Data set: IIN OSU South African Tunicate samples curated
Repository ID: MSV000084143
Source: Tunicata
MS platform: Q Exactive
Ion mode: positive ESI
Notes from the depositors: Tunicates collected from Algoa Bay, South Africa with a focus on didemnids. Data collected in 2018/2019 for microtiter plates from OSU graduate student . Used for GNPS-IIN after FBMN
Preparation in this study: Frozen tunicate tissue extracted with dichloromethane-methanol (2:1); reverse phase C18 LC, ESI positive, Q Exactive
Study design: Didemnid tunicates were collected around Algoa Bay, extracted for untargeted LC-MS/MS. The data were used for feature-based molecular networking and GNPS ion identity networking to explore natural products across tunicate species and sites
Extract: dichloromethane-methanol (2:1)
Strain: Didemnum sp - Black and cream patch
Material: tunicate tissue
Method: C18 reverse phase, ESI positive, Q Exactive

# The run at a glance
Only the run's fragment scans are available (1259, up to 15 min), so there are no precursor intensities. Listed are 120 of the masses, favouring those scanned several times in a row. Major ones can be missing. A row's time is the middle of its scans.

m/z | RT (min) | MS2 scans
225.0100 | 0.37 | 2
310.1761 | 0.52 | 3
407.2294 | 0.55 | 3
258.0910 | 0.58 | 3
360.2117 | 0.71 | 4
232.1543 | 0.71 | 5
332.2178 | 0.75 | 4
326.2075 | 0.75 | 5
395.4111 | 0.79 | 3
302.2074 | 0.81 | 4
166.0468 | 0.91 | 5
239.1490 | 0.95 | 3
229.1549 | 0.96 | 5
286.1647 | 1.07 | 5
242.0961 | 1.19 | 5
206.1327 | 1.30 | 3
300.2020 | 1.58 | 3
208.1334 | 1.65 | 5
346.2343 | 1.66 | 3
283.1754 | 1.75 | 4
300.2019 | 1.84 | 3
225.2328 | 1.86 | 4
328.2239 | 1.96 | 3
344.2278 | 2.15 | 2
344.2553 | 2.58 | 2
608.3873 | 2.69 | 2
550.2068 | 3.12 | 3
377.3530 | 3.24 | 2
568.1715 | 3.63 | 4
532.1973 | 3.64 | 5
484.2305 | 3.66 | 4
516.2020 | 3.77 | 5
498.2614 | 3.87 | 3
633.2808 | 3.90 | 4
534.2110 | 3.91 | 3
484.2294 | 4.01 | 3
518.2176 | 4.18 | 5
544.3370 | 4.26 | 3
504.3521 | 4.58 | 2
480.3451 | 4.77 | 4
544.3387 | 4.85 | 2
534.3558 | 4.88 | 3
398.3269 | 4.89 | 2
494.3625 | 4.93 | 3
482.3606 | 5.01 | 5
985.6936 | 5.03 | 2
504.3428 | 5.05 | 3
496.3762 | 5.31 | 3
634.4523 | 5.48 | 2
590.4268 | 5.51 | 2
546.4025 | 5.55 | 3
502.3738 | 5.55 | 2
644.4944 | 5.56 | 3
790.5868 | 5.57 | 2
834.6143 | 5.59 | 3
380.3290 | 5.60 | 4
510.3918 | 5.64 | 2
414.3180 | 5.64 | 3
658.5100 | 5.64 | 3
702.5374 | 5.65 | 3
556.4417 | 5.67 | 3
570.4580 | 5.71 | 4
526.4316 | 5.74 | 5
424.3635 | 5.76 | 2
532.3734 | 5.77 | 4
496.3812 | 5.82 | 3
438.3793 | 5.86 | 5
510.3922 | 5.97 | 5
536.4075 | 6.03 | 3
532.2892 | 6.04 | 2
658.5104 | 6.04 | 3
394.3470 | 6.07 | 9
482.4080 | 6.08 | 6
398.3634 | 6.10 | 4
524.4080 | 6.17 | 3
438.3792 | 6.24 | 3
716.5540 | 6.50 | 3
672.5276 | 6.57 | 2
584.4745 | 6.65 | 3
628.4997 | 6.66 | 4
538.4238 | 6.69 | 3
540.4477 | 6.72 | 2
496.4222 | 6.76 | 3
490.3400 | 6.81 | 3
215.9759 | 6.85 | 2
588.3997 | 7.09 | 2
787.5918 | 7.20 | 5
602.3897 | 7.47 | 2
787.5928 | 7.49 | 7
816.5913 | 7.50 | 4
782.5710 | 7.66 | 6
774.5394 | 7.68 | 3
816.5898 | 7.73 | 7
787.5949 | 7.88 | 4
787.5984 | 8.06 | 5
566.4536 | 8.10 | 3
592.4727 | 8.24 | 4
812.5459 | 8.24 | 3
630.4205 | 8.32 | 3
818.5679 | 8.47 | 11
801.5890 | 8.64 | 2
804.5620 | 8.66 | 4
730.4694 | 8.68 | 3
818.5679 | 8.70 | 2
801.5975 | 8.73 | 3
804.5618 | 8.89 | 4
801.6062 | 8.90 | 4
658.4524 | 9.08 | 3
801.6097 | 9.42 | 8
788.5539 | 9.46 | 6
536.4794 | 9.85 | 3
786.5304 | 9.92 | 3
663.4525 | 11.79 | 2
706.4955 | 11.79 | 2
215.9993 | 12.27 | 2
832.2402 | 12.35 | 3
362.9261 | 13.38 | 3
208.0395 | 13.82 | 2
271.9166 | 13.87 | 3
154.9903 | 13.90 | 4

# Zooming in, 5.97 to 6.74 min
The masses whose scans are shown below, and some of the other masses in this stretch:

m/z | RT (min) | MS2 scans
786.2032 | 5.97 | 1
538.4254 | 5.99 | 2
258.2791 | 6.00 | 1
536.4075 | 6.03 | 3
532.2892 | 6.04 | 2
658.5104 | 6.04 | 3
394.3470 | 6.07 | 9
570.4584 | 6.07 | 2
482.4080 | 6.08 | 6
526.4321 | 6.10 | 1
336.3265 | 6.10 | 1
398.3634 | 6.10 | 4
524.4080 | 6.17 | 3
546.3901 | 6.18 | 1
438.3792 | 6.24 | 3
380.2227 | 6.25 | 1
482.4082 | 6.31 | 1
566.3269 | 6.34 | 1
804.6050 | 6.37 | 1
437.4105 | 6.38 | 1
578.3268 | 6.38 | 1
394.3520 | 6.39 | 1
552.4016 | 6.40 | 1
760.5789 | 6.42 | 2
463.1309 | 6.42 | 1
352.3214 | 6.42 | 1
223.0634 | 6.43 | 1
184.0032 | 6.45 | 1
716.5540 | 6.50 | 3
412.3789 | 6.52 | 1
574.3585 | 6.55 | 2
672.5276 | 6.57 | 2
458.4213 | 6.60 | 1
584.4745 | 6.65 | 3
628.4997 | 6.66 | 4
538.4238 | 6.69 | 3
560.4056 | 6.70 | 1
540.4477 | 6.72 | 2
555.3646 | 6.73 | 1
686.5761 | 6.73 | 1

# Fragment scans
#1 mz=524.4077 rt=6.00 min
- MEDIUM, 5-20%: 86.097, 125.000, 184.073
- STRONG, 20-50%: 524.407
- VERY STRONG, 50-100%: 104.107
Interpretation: The ion is C27H59NO6P+. (p = 1.00). Likely class: Glycerophospholipids.
Peak assignments: m/z 86.097 C5H12N+ | m/z 104.107 C5H14NO+ | m/z 125.000 C2H6O4P+ | m/z 184.073 C5H15NO4P+ | m/z 524.407 C27H59NO6P+ (precursor)

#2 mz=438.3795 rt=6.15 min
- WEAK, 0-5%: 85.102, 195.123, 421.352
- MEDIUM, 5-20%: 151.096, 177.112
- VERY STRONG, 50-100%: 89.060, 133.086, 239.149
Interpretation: Ion C23H52NO6+, likely [M+NH4]+ of C23H48O6; structure open. (p = 0.89).
Peak assignments: m/z 151.096 C6H15O4+ | m/z 195.123 C8H19O5+ | m/z 239.149 C10H23O6+ | m/z 421.352 C23H49O6+ (NH3 lost)
Chance of each structure for C23H48O6 [M+NH4]+: 2-[2-[2-[2-(2-tridecoxyethoxy)ethoxy]ethoxy]ethoxy]ethanol, CCCCCCCCCCCCCOCCOCCOCCOCCOCCO 20% | CCCCCCCCCCCC(C)OCCOCCOCCOCCOCCO (in silico) 11% | something else 69%

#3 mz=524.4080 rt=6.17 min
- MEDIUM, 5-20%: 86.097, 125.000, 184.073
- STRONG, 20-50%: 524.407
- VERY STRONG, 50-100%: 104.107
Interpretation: The ion is C27H59NO6P+. (p = 1.00).
Peak assignments: m/z 86.097 C5H12N+ | m/z 104.107 C5H14NO+ | m/z 125.000 C2H6O4P+ | m/z 184.073 C5H15NO4P+ | m/z 524.407 C27H59NO6P+ (precursor)

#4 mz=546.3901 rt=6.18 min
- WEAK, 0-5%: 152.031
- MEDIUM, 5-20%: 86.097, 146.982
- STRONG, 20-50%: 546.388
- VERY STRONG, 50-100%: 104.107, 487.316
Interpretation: [M+Na]+ of C27H58NO6P; a weak lead is Edelfosine, CCCCCCCCCCCCCCCCCCOCC(COP(=O)([O-])OCC[N+](C)(C)C)OC or something close to it. (p = 0.63).
Peak assignments: m/z 86.097 C5H12N+ | m/z 104.107 C5H14NO+ | m/z 146.982 C2H5NaO4P+ | m/z 487.316 C24H49NaO6P+ (C3H9N lost) | m/z 546.388 C27H58NNaO6P+ (precursor)

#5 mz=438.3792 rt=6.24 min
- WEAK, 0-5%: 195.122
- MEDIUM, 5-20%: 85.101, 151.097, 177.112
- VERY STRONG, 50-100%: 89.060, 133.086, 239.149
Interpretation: Ion C23H52NO6+, likely [M+NH4]+ of C23H48O6; structure open. (p = 0.89).
Peak assignments: m/z 85.101 C6H13+ | m/z 151.097 C6H15O4+ | m/z 195.122 C8H19O5+ | m/z 239.149 C10H23O6+
Chance of each structure for C23H48O6 [M+NH4]+: 2-[2-[2-[2-(2-tridecoxyethoxy)ethoxy]ethoxy]ethoxy]ethanol, CCCCCCCCCCCCCOCCOCCOCCOCCOCCO 20% | CCCCCCCCCCCC(C)OCCOCCOCCOCCOCCO (in silico) 11% | something else 69%

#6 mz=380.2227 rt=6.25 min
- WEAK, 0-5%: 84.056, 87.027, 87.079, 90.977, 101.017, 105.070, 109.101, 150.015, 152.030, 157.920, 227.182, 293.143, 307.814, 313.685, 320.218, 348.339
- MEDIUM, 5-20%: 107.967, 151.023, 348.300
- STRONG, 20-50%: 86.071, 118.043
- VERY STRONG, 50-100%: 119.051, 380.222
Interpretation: Small ions: 109.101 C8H13+, 105.070 C8H9+.

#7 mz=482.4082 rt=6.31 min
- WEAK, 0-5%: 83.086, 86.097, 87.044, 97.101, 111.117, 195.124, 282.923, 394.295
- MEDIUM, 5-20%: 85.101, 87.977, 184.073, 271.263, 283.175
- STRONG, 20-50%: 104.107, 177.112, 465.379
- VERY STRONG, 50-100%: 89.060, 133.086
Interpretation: Tentative composition C25H56NO7+. This scan alone may not settle the call. (p = 0.84).
Peak assignments: m/z 85.101 C6H13+ | m/z 283.175 C12H27O7+ | m/z 465.379 C25H53O7+ (NH3 lost)

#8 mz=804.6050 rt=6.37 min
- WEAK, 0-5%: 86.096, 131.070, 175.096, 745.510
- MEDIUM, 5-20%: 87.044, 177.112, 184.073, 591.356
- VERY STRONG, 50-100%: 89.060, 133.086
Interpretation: Tentative composition C40H86NO14+. This ion alone may not settle the call. (p = 0.57).
Peak assignments: m/z 87.044 C4H7O2+ | m/z 89.060 C4H9O2+ | m/z 131.070 C6H11O3+ | m/z 133.086 C6H13O3+ | m/z 175.096 C8H15O4+ | m/z 177.112 C8H17O4+ | m/z 591.356 C26H55O14+

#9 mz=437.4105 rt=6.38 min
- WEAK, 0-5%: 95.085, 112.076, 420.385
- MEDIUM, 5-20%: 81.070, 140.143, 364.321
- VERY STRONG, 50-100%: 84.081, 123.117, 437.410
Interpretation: Ion C27H53N2O2+, likely [M+H]+ of C27H52N2O2; structure open. (p = 0.87).
Peak assignments: m/z 81.070 C6H9+ | m/z 84.081 C5H10N+ | m/z 95.085 C7H11+ | m/z 123.117 C9H15+ | m/z 140.143 C9H18N+ | m/z 364.321 C23H42NO2+ (C4H11N lost) | m/z 437.410 C27H53N2O2+ (precursor)
Chance of each structure for C27H52N2O2 [M+H]+: CCCCCCCCCCCCCCCCC(=O)C(=O)NC1CC(C)(C)NC(C)(C)C1 (in silico) 13% | CCCCCCC(O)CC=CCCCCCCCC(=O)NC1CC(C)(C)NC(C)(C)C1 (in silico) 7% | something else 80%

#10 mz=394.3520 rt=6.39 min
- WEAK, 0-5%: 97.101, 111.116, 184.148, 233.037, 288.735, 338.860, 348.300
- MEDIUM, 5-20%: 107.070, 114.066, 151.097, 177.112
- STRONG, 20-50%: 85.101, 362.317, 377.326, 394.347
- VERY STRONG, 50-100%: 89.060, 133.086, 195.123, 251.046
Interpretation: Ion C21H48NO5+, likely [M+NH4]+ of C21H44O5; structure open. This scan alone may not settle the call. (p = 0.91).
Peak assignments: m/z 85.101 C6H13+ | m/z 107.070 C4H11O3+ | m/z 111.116 C8H15+ | m/z 151.097 C6H15O4+ | m/z 195.123 C8H19O5+ | m/z 377.326 C21H45O5+ (NH3 lost)
Chance of each structure for C21H44O5 [M+NH4]+: 2-[2-[2-(2-tridecoxyethoxy)ethoxy]ethoxy]ethanol, CCCCCCCCCCCCCOCCOCCOCCOCCO 12% | 2-[2-[2-(2-tridecan-7-yloxyethoxy)ethoxy]ethoxy]ethanol, CCCCCCC(CCCCCC)OCCOCCOCCOCCO 6% | CCCCCCCCCCCC(C)OCCOCCOCCOCCO (in silico) 4% | something else 78%

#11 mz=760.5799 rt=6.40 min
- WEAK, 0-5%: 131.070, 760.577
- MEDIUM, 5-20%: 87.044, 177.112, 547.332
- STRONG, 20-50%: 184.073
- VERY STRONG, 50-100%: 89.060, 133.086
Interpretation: Small ions: 89.060 C4H9O2+, 87.044 C4H7O2+. Often a marker: 89.060 (polyethylene glycol unit); isomers are possible.

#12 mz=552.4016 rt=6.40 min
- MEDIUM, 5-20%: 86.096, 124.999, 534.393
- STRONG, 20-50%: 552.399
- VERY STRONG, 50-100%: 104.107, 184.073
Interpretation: Level 3: LPC 20:0 | C28H58NO7P | [M+H]+. The spectrum gives chain length, not branching or attachment site.
Peak assignments: m/z 86.096 C5H12N+ | m/z 104.107 C5H14NO+ | m/z 124.999 C2H6O4P+ | m/z 184.073 C5H15NO4P+ | m/z 534.393 C28H57NO6P+ (H2O lost) | m/z 552.399 C28H59NO7P+ (precursor)

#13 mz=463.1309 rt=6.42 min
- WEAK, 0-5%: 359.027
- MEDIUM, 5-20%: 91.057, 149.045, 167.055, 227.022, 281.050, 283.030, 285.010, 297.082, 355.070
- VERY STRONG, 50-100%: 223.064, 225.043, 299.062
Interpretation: Likely siloxane background ion. (p = 0.92)

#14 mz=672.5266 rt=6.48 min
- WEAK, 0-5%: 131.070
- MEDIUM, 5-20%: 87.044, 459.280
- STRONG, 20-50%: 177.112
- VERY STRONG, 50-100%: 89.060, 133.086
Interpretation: Ion C34H74NO11+, likely [M+NH4]+ of C34H70O11; structure open. (p = 0.92).
Peak assignments: m/z 87.044 C4H7O2+ | m/z 89.060 C4H9O2+ | m/z 133.086 C6H13O3+ | m/z 177.112 C8H17O4+ | m/z 459.280 C20H43O11+
Chance of each structure for C34H70O11 [M+NH4]+: CCCCCCCCCCCCCCOCCOCCOCCOCCOCCOCCOCCOCCOCCOCCO 28% | CCCCCCCCCCCCC(C)OCCOCCOCCOCCOCCOCCOCCOCCOCCOCCO (in silico) 5% | something else 67%

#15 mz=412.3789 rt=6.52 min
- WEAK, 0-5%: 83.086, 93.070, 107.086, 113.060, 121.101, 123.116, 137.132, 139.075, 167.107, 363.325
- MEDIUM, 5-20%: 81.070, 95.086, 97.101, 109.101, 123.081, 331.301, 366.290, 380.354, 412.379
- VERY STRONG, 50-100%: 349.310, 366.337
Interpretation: Tentative composition C25H50NO3+. (p = 0.89).
Peak assignments: m/z 81.070 C6H9+ | m/z 93.070 C7H9+ | m/z 95.086 C7H11+ | m/z 97.101 C7H13+ | m/z 107.086 C8H11+ | m/z 109.101 C8H13+ | m/z 113.060 C6H9O2+ | m/z 123.081 C8H11O+ | m/z 123.116 C9H15+ | m/z 139.075 C8H11O2+ | m/z 331.301 C23H39O+ | m/z 349.310 C23H41O2+ | m/z 366.337 C23H44NO2+ (C2H6O lost) | m/z 380.354 C24H46NO2+ (CH4O lost) | m/z 412.379 C25H50NO3+ (precursor)

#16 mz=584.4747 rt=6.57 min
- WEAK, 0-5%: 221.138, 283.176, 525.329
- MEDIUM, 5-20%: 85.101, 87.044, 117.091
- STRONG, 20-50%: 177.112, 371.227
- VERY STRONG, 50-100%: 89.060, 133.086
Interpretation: [M+NH4]+ of C30H62O9; a weak lead is CCCCCCCCCCCCCCOCCOCCOCCOCCOCCOCCOCCOCCO or something close to it. (p = 0.63).
Peak assignments: m/z 85.101 C6H13+ | m/z 87.044 C4H7O2+ | m/z 89.060 C4H9O2+ | m/z 117.091 C6H13O2+ | m/z 133.086 C6H13O3+ | m/z 177.112 C8H17O4+ | m/z 371.227 C16H35O9+

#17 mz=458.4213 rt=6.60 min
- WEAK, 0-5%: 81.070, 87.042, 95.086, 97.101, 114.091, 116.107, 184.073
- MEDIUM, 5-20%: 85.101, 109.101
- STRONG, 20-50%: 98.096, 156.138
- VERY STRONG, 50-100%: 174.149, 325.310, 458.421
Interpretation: Ion C27H56NO4+, likely [M+H]+ of C27H55NO4; structure open. (p = 0.92). Likely class: Fatty Acyls.
Peak assignments: m/z 81.070 C6H9+ | m/z 85.101 C6H13+ | m/z 97.101 C7H13+ | m/z 98.096 C6H12N+ | m/z 109.101 C8H13+ | m/z 116.107 C6H14NO+ | m/z 156.138 C9H18NO+ | m/z 174.149 C9H20NO2+ | m/z 325.310 C21H41O2+ | m/z 458.421 C27H56NO4+ (precursor)
Chance of each structure for C27H55NO4 [M+H]+: CCCCCCCCCCCCCCCCCC(=O)OC(C)CN(CC(C)O)CC(C)O (in silico) 10% | something else 90%

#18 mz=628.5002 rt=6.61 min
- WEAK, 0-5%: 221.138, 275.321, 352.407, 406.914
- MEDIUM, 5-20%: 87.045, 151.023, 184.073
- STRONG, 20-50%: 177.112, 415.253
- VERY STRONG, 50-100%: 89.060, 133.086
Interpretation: [M+NH4]+ of C32H66O10; a weak lead is CCCCCCCCCCCCCCOCCOCCOCCOCCOCCOCCOCCOCCOCCO or something close to it. (p = 0.65). Likely class: Organooxygen compounds.
Peak assignments: m/z 87.045 C4H7O2+ | m/z 89.060 C4H9O2+ | m/z 133.086 C6H13O3+ | m/z 151.023 C4H7O6+ | m/z 177.112 C8H17O4+ | m/z 221.138 C10H21O5+ | m/z 415.253 C18H39O10+

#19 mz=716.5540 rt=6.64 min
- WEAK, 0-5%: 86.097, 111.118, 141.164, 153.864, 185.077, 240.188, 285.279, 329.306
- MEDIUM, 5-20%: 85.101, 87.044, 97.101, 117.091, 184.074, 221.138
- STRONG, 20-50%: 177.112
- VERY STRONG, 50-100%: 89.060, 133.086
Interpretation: Ion C36H78NO12+, likely [M+NH4]+ of C36H74O12; structure open. (p = 0.73).
Peak assignments: m/z 85.101 C6H13+ | m/z 87.044 C4H7O2+ | m/z 89.060 C4H9O2+ | m/z 97.101 C7H13+ | m/z 117.091 C6H13O2+ | m/z 133.086 C6H13O3+ | m/z 141.164 C10H21+ | m/z 177.112 C8H17O4+ | m/z 221.138 C10H21O5+ | m/z 285.279 C18H37O2+ | m/z 329.306 C20H41O3+
Chance of each structure for C36H74O12 [M+NH4]+: CCCCCCCCCCCCCCOCCOCCOCCOCCOCCOCCOCCOCCOCCOCCOCCO 46% | something else 54%

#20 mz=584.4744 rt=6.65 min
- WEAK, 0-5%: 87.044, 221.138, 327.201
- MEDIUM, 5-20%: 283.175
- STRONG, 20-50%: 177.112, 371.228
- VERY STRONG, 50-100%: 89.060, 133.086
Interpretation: [M+NH4]+ of C30H62O9; a weak lead is CCCCCCCCCCCCCCOCCOCCOCCOCCOCCOCCOCCOCCO or something close to it. (p = 0.63).
Peak assignments: m/z 87.044 C4H7O2+ | m/z 89.060 C4H9O2+ | m/z 133.086 C6H13O3+ | m/z 177.112 C8H17O4+ | m/z 221.138 C10H21O5+ | m/z 283.175 C12H27O7+ | m/z 371.228 C16H35O9+

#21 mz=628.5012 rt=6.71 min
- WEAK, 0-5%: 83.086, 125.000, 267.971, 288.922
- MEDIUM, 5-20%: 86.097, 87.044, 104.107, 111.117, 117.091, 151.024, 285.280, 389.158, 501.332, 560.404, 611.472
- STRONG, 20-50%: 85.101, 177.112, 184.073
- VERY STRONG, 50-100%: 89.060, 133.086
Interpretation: Small ions: 117.091 C6H13O2+, 111.117 C8H15+, 104.107 C5H14NO+, 89.060 C4H9O2+, 87.044 C4H7O2+, 86.097 C5H12N+, 85.101 C6H13+. Often a marker: 89.060 (polyethylene glycol unit); isomers are possible.

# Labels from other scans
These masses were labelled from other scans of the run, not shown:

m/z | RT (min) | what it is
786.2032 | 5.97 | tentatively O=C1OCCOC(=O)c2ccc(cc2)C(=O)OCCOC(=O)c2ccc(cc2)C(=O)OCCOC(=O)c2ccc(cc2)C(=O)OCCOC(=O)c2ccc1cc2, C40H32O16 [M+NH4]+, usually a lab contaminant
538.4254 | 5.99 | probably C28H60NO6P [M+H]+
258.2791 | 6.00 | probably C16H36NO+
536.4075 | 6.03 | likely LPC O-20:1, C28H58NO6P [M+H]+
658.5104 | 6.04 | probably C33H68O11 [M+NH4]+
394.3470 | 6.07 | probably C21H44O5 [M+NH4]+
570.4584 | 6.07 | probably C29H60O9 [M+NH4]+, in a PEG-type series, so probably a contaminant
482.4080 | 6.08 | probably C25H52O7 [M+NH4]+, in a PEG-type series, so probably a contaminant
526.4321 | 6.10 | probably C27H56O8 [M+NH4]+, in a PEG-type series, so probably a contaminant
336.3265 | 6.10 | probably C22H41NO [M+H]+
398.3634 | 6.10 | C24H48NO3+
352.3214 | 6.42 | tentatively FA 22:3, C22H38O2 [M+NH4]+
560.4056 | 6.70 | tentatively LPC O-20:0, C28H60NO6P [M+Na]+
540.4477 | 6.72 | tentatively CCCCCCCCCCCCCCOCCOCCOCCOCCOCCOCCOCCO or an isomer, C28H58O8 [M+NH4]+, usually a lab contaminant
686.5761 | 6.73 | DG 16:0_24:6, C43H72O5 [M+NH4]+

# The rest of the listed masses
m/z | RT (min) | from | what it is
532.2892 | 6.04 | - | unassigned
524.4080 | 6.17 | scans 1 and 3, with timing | probably [M+H]+ of the molecule that gives 546.3901 (tentatively Edelfosine or an isomer)
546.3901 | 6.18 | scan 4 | tentatively Edelfosine or an isomer, C27H58NO6P [M+Na]+
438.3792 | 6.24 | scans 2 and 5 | probably C23H48O6 [M+NH4]+, in a PEG-type series, so probably a contaminant
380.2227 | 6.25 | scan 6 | unassigned
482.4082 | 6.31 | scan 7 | tentatively C25H56NO7+, in a PEG-type series, so probably a contaminant
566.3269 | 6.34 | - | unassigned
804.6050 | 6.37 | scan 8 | tentatively C40H86NO14+, in a PEG-type series, so probably a contaminant
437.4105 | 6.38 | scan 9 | probably C27H52N2O2 [M+H]+
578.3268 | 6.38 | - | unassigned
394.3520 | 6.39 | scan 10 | probably C21H44O5 [M+NH4]+, in a PEG-type series, so probably a contaminant
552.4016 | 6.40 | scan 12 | LPC 20:0, C28H58NO7P [M+H]+
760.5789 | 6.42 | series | likely an ethoxylated polymer, in a series with steps of C2H4O
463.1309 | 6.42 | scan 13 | probably a siloxane background ion
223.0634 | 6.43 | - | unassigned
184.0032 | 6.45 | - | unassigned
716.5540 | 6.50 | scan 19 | probably C36H74O12 [M+NH4]+, in a PEG-type series, so probably a contaminant
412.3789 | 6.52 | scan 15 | tentatively C25H50NO3+
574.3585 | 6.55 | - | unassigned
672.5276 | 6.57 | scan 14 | probably C34H70O11 [M+NH4]+, in a PEG-type series, so probably a contaminant
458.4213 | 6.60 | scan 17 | probably C27H55NO4 [M+H]+
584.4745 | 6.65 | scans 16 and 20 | tentatively CCCCCCCCCCCCCCOCCOCCOCCOCCOCCOCCOCCOCCO or an isomer, C30H62O9 [M+NH4]+, usually a lab contaminant
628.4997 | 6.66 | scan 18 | tentatively CCCCCCCCCCCCCCOCCOCCOCCOCCOCCOCCOCCOCCOCCO or an isomer, C32H66O10 [M+NH4]+, usually a lab contaminant
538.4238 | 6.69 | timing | probably [M+H]+ of the molecule that gives 560.4056 (tentatively LPC O-20:0)
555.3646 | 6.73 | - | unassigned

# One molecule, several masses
- At 6.18 min, 2 masses probably come from one molecule, tentatively Edelfosine or an isomer (C27H58NO6P): 546.3901 [M+Na]+ and 524.4080 [M+H]+.
- At 6.70 min, 2 masses probably come from one molecule, tentatively LPC O-20:0 (C28H60NO6P): 560.4056 [M+Na]+ and 538.4238 [M+H]+.